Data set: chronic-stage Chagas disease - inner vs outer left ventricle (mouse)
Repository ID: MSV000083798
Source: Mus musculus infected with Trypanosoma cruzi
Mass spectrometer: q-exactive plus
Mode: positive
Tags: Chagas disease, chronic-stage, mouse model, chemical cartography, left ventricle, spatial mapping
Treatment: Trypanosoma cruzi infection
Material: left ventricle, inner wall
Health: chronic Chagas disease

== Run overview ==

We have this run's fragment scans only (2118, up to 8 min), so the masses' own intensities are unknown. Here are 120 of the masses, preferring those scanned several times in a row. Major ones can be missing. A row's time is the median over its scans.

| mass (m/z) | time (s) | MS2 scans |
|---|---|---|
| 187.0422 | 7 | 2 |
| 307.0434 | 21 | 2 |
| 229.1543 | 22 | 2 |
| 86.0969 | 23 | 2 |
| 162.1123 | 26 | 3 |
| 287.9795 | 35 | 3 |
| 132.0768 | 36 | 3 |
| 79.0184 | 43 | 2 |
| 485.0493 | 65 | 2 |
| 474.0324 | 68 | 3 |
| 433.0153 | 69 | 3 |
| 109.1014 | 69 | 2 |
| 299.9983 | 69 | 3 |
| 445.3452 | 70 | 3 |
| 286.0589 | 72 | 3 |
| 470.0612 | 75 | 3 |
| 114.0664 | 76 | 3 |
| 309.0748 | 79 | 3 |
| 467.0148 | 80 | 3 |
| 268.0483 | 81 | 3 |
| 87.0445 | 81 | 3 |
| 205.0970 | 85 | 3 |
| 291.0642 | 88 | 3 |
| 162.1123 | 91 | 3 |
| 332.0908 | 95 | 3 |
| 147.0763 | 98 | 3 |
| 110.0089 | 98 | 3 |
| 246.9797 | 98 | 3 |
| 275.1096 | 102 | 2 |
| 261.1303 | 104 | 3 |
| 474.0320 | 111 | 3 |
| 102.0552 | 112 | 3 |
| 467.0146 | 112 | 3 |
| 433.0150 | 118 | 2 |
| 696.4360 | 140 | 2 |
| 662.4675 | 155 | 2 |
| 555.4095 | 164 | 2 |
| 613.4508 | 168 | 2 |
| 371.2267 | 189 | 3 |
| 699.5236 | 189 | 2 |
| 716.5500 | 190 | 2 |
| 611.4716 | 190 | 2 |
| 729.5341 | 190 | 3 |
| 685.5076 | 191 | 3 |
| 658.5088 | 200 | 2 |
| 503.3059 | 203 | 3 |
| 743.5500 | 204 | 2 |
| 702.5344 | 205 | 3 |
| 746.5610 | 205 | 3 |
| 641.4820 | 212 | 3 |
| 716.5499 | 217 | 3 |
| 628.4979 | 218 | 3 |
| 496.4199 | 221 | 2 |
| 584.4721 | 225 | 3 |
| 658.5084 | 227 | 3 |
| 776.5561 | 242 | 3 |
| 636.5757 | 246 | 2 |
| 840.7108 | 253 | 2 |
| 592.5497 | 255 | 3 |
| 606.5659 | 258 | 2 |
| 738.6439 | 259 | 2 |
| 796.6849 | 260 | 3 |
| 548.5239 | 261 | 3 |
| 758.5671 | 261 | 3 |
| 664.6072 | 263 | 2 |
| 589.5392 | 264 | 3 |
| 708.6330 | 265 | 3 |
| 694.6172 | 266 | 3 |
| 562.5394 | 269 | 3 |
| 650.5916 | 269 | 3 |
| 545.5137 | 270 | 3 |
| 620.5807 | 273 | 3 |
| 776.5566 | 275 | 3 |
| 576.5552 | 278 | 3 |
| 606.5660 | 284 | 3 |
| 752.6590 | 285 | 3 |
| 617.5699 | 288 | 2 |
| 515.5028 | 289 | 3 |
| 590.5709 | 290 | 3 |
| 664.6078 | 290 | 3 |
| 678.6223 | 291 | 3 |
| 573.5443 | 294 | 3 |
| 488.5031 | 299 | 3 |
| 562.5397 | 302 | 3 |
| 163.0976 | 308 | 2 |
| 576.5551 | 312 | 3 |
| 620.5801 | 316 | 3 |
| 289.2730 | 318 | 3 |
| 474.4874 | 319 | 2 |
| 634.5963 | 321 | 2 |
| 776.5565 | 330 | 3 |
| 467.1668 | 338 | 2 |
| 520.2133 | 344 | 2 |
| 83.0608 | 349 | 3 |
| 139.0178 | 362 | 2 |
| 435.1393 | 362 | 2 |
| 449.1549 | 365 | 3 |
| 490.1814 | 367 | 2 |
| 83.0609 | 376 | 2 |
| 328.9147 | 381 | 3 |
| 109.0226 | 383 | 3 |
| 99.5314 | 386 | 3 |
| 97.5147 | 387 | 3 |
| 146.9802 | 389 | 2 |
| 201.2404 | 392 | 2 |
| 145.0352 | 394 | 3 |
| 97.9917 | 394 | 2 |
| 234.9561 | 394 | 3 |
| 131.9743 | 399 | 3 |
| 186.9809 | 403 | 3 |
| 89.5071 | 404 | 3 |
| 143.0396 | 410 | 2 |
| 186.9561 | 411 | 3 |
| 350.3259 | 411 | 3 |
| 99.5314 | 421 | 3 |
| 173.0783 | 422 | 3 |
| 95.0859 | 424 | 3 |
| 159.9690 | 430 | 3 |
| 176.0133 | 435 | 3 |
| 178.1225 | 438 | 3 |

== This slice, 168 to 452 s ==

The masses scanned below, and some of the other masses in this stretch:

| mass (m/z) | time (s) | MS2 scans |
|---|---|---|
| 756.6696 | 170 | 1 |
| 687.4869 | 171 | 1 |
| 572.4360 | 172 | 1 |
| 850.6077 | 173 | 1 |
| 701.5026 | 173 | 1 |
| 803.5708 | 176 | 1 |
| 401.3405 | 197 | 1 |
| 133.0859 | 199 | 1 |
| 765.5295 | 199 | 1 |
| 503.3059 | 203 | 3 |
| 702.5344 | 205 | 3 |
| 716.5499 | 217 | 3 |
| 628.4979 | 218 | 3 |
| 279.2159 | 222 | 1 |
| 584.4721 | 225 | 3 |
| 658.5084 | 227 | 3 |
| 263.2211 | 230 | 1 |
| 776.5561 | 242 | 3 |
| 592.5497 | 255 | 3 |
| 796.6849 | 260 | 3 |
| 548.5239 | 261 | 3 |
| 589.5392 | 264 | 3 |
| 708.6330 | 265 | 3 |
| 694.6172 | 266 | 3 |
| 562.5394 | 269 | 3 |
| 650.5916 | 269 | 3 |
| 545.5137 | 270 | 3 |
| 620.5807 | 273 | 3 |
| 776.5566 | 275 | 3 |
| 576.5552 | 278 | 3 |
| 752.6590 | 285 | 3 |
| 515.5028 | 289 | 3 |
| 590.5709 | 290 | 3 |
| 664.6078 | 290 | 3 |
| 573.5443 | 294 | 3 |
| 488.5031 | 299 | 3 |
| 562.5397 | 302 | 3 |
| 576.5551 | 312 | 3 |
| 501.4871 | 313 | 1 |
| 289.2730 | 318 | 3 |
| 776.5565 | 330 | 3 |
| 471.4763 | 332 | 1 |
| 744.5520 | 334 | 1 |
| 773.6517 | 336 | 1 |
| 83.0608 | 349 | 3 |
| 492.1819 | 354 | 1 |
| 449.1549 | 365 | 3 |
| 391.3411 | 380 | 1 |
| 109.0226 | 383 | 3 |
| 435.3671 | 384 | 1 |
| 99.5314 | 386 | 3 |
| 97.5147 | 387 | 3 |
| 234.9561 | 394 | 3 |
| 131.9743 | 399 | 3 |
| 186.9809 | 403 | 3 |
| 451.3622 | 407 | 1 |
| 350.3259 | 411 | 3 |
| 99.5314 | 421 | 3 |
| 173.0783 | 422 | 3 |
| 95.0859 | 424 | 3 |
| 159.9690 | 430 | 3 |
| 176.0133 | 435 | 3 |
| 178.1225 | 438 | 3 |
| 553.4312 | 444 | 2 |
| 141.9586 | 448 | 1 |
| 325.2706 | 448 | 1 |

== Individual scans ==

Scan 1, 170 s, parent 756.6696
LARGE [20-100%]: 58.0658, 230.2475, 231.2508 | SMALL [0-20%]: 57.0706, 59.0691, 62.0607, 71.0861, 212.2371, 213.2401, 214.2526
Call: Ion formula probably C45H90NO7+.
Fragment ions: 230.2475 C14H32NO+

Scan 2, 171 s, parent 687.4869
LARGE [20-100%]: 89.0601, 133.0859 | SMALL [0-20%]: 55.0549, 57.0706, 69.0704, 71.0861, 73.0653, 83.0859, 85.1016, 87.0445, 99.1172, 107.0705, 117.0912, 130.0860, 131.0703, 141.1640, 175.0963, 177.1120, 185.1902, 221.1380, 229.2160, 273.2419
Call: Composition C34H71O13+; not identified further. Likely class: Organooxygen compounds.
Fragment ions: 57.0706 C4H9+ | 71.0861 C5H11+ | 73.0653 C4H9O+ | 85.1016 C6H13+ | 87.0445 C4H7O2+ | 89.0601 C4H9O2+ | 117.0912 C6H13O2+

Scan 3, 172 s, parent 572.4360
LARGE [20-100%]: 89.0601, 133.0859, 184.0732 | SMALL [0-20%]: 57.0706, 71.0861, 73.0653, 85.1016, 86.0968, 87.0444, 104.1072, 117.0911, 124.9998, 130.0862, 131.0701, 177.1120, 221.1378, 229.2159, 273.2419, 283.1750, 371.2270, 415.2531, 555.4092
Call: Composition C28H62NO10+; not identified further.
Fragment ions: 57.0706 C4H9+ | 71.0861 C5H11+ | 73.0653 C4H9O+ | 85.1016 C6H13+ | 87.0444 C4H7O2+ | 89.0601 C4H9O2+ | 229.2159 C14H29O2+ | 371.2270 C16H35O9+ | 415.2531 C18H39O10+ | 555.4092 C28H59O10+ loss of NH3

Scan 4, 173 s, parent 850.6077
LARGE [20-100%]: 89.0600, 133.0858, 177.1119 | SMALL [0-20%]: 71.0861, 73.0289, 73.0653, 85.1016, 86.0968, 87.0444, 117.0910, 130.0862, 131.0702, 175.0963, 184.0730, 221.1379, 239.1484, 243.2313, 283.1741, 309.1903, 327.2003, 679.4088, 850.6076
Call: Tentatively CCCCCCCCCCCOCCOCCOCCOCCOCCOCCOCCOCCOCCOCCOCCOCCOCCOCCOCCO or a related isomer (C41H84O16, [M+NH4]+).
Fragment ions: 71.0861 C5H11+ | 73.0653 C4H9O+ | 85.1016 C6H13+ | 87.0444 C4H7O2+ | 89.0600 C4H9O2+ | 117.0910 C6H13O2+ | 131.0702 C6H11O3+ | 221.1379 C10H21O5+ | 850.6076 C41H88NO16+ (precursor)
Structure candidates for C41H84O16 [M+NH4]+, most likely first: CCCCCCCCCCCOCCOCCOCCOCCOCCOCCOCCOCCOCCOCCOCCOCCOCCOCCOCCO, p=40% | none of these, p=60%

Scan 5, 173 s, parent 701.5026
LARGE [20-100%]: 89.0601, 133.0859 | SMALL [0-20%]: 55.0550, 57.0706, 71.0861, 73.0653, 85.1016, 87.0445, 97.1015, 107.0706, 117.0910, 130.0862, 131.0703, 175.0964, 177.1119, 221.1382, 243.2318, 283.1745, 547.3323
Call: Composition C35H73O13+; not identified further. Likely class: Organooxygen compounds.
Fragment ions: 57.0706 C4H9+ | 71.0861 C5H11+ | 73.0653 C4H9O+ | 85.1016 C6H13+ | 87.0445 C4H7O2+ | 89.0601 C4H9O2+ | 117.0910 C6H13O2+

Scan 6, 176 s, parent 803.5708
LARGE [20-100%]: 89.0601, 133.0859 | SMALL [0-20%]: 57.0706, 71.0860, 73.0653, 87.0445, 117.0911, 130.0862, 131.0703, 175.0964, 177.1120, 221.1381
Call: Composition C40H83O15+; not identified further.
Fragment ions: 87.0445 C4H7O2+ | 89.0601 C4H9O2+ | 131.0703 C6H11O3+

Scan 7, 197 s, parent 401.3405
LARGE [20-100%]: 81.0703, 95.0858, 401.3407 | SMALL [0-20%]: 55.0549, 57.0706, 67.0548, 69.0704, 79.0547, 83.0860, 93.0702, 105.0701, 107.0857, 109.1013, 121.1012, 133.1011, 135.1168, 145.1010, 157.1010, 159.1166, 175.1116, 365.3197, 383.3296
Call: C27H45O2+; most likely C27H44O2 as [M+H]+. No structure assigned. Likely class: Steroids and steroid derivatives.
Fragment ions: 55.0549 C4H7+ | 57.0706 C4H9+ | 67.0548 C5H7+ | 69.0704 C5H9+ | 79.0547 C6H7+ | 81.0703 C6H9+ | 83.0860 C6H11+ | 93.0702 C7H9+ | 95.0858 C7H11+ | 105.0701 C8H9+ | 107.0857 C8H11+ | 109.1013 C8H13+ | 121.1012 C9H13+ | 135.1168 C10H15+ | 145.1010 C11H13+ | 157.1010 C12H13+ | 159.1166 C12H15+ | 175.1116 C12H15O+ | 365.3197 C27H41+ loss of 2 H2O | 401.3407 C27H45O2+ (precursor)

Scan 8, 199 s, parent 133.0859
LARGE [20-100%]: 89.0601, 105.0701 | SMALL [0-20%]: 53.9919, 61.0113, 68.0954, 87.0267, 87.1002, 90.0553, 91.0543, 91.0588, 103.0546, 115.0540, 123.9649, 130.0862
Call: Composition C6H13O3+; not identified further. Possibly formed in the source.
Fragment ions: 89.0601 C4H9O2+ loss of C2H4O

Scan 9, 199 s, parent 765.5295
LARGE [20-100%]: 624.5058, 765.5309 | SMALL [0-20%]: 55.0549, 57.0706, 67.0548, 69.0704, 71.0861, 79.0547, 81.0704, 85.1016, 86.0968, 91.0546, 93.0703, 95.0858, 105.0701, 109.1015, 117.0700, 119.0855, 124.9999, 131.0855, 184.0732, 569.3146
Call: Low-mass fragments fit 131.0855 C10H11+, 119.0855 C9H11+, 117.0700 C9H9+, 109.1015 C8H13+, 105.0701 C8H9+, 95.0858 C7H11+, 93.0703 C7H9+, 91.0546 C7H7+, 86.0968 C5H12N+, 85.1016 C6H13+, 81.0704 C6H9+, 79.0547 C6H7+, 71.0861 C5H11+, 69.0704 C5H9+, 67.0548 C5H7+, 57.0706 C4H9+, 55.0549 C4H7+.

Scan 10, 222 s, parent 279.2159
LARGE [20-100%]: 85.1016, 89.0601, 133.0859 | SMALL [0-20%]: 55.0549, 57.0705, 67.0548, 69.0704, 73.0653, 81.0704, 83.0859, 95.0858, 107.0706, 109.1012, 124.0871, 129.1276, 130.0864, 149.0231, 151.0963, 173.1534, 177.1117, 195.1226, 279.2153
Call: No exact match. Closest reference: Tetraethyleneglycol monobutyl ether, CCCCOCCOCCOCCOCCO ([M+H]+ 251.1853), shifted by +28.0313 (+C2H4). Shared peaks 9, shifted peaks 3. That gives C14H30O5 ([M+H]+). The link is tentative.
Fragment ions: 55.0549 C4H7+ | 57.0705 C4H9+ | 73.0653 C4H9O+ | 83.0859 C6H11+ | 85.1016 C6H13+ | 89.0601 C4H9O2+ | 107.0706 C4H11O3+ | 129.1276 C8H17O+ | 151.0963 C6H15O4+ | 173.1534 C10H21O2+ | 195.1226 C8H19O5+ loss of C6H12 | 279.2153 C14H31O5+ (precursor)

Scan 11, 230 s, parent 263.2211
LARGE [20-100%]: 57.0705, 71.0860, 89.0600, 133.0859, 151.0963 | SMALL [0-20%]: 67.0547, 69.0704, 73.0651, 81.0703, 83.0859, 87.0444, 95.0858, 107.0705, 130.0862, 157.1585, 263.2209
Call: Composition C14H31O4+; not identified further.
Fragment ions: 57.0705 C4H9+ | 69.0704 C5H9+ | 71.0860 C5H11+ | 151.0963 C6H15O4+ | 263.2209 C14H31O4+ (precursor)

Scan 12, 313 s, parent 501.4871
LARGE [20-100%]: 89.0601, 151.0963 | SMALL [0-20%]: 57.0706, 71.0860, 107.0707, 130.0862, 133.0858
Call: Ion formula probably C31H65O4+.
Fragment ions: 107.0707 C4H11O3+ | 151.0963 C6H15O4+

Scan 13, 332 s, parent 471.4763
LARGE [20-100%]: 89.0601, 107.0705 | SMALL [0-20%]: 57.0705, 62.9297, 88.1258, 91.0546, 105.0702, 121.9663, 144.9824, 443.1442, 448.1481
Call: Ion formula probably C30H63O3+.
Fragment ions: 107.0705 C4H11O3+

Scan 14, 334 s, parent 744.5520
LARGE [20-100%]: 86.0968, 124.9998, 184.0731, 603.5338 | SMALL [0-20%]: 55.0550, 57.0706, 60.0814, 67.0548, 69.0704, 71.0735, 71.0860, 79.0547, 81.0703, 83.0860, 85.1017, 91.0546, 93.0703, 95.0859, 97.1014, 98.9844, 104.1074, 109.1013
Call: Composition C41H79NO8P+; not identified further. Likely class: Glycerophospholipids.
Fragment ions: 57.0706 C4H9+ | 60.0814 C3H10N+ | 67.0548 C5H7+ | 81.0703 C6H9+ | 86.0968 C5H12N+ | 95.0859 C7H11+ | 124.9998 C2H6O4P+ | 184.0731 C5H15NO4P+ | 603.5338 C39H71O4+

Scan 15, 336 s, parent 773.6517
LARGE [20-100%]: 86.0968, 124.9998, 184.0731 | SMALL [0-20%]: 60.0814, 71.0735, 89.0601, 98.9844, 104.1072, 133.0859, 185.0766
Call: sphingomyelin; SM 39:1;O2; C44H89N2O6P; [M+H]+.
Fragment ions: 60.0814 C3H10N+ | 86.0968 C5H12N+ | 124.9998 C2H6O4P+ | 184.0731 C5H15NO4P+

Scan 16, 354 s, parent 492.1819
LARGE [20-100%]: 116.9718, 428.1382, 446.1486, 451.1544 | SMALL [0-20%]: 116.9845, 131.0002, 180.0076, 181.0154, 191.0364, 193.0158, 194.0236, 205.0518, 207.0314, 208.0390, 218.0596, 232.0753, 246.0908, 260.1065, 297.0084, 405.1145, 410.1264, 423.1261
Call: Unknown.

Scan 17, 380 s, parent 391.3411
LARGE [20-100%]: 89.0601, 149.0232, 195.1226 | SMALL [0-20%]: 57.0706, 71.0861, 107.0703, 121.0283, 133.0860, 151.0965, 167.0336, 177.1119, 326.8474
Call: C22H47O5+; most likely C22H46O5 as [M+H]+. No structure assigned.

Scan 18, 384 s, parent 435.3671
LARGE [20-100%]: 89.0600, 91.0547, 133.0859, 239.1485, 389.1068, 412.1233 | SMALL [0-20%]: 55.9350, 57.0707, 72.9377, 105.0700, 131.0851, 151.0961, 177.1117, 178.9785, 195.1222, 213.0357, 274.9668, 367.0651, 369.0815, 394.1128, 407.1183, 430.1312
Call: Composition C24H51O6+; not identified further. This ion alone may not settle the call.
Fragment ions: 91.0547 C7H7+ | 105.0700 C8H9+ | 239.1485 C10H23O6+

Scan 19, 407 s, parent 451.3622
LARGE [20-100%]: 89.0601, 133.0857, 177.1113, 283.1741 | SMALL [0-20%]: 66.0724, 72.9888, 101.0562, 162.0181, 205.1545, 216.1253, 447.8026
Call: C24H51O7+; most likely C24H50O7 as [M+H]+. No structure assigned. This scan alone may not settle the call.
Structure candidates for C24H50O7 [M+H]+, most likely first: Hexaethylene glycol monododecyl ether, CCCCCCCCCCCCOCCOCCOCCOCCOCCOCCO, p=23% | CCCCCCCCCCC(C)OCCOCCOCCOCCOCCOCCO (in silico), p=5% | none of these, p=72%

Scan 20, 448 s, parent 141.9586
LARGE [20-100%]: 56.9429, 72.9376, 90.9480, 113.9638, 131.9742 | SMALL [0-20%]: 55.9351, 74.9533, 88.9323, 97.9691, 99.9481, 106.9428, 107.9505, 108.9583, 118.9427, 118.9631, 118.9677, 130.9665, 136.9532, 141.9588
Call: Reads as inorganic or metal-containing ion.

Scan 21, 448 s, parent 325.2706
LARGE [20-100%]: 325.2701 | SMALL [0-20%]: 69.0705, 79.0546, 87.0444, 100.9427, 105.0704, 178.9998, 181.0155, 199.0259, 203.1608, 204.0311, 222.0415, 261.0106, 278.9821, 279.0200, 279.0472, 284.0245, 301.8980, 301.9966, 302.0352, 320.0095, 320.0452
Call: Low-mass fragments fit 105.0704 C8H9+, 87.0444 C4H7O2+, 79.0546 C6H7+, 69.0705 C5H9+.

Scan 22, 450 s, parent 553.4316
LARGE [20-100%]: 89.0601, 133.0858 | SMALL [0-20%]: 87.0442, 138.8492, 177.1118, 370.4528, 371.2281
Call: C29H61O9+; most likely C29H60O9 as [M+H]+. No structure assigned.
Fragment ions: 89.0601 C4H9O2+ | 371.2281 C16H35O9+
Structure candidates for C29H60O9 [M+H]+, most likely first: CCCCCCCCCCCC(C)OCCOCCOCCOCCOCCOCCOCCOCCO, p=14% | CCCCCCCCCCCCCOCCOCCOCCOCCOCCOCCOCCOCCO, p=11% | none of these, p=75%

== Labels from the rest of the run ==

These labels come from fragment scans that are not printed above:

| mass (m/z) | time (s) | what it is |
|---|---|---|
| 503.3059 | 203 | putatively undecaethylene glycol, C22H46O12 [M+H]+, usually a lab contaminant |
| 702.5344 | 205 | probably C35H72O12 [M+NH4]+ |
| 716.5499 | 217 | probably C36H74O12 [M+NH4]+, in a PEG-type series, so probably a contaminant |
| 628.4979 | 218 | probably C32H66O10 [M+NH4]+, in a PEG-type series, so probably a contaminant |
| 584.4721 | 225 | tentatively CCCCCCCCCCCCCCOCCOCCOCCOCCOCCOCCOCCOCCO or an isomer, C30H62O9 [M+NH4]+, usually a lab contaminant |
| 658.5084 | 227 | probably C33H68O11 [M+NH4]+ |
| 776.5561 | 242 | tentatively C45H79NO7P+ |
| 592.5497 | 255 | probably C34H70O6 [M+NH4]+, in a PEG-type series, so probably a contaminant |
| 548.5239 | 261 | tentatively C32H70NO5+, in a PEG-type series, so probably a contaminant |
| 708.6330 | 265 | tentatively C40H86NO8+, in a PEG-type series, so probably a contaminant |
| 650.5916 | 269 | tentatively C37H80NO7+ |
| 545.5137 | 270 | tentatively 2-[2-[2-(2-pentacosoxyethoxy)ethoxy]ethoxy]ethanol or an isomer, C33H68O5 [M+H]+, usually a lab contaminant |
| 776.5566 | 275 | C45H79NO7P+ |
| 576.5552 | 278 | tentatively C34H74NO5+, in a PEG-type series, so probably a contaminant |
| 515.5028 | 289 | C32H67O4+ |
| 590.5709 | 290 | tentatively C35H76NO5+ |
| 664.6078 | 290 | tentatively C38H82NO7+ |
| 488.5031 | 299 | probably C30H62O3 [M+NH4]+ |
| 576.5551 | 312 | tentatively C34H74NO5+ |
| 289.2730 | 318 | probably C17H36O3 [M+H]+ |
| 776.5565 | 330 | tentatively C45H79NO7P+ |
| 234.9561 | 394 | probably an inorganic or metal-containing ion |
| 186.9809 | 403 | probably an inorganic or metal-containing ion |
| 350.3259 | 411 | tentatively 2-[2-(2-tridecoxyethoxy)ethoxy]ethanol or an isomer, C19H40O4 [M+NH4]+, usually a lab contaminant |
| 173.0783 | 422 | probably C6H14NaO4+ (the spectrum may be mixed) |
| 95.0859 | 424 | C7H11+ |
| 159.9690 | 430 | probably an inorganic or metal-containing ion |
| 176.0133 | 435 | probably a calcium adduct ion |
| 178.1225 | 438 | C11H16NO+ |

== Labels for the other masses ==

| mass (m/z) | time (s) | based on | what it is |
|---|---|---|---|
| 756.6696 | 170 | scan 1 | tentatively C45H90NO7+ |
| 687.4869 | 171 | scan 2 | C34H71O13+, in a PEG-type series, so probably a contaminant |
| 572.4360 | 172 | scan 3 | C28H62NO10+ |
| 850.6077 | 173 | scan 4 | tentatively CCCCCCCCCCCOCCOCCOCCOCCOCCOCCOCCOCCOCCOCCOCCOCCOCCOCCOCCO or an isomer, C41H84O16 [M+NH4]+, usually a lab contaminant |
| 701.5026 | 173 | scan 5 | C35H73O13+, in a PEG-type series, so probably a contaminant |
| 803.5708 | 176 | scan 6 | C40H83O15+ |
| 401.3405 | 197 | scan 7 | probably C27H44O2 [M+H]+ |
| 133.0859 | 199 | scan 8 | C6H13O3+ |
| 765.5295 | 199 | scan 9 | no label |
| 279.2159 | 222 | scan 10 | probably C14H30O5 [M+H]+ |
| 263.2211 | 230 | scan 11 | C14H31O4+ |
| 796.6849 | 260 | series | likely an ethoxylated polymer, one of a series 44.026 Da apart in neutral mass |
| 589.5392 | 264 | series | likely an ethoxylated polymer, one of a series 44.026 Da apart in neutral mass |
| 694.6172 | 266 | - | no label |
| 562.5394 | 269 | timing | probably [M+NH4]+ of the molecule that gives 545.5137 (C33H68O5), usually a lab contaminant |
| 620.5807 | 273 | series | likely an ethoxylated polymer, one of a series 44.026 Da apart in neutral mass |
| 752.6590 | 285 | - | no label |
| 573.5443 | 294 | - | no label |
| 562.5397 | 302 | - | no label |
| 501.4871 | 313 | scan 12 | tentatively C31H65O4+ |
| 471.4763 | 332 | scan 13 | tentatively C30H63O3+ |
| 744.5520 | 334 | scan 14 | C41H79NO8P+ |
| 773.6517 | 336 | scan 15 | SM 39:1;O2, C44H89N2O6P [M+H]+ |
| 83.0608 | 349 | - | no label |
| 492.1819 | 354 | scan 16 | no label |
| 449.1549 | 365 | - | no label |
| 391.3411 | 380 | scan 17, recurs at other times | probably C22H46O5 [M+H]+ (perhaps background, or a peak's tail) |
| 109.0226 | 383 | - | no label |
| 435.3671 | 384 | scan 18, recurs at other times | probably C24H51O6+ (perhaps background, or a peak's tail) |
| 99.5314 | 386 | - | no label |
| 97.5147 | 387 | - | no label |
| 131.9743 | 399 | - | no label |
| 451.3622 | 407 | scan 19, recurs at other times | probably C24H50O7 [M+H]+ (perhaps background, or a peak's tail) |
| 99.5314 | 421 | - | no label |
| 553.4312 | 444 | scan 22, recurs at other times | probably C29H60O9 [M+H]+ (perhaps background, or a peak's tail) |
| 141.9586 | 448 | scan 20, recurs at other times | probably an inorganic or metal-containing ion (perhaps background, or a peak's tail) |
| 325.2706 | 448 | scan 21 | no label |

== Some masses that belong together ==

- At 270 s, 2 masses probably come from one molecule, tentatively 2-[2-[2-(2-pentacosoxyethoxy)ethoxy]ethoxy]ethanol or an isomer (C33H68O5), usually a lab contaminant: 545.5137 [M+H]+ and 562.5394 [M+NH4]+.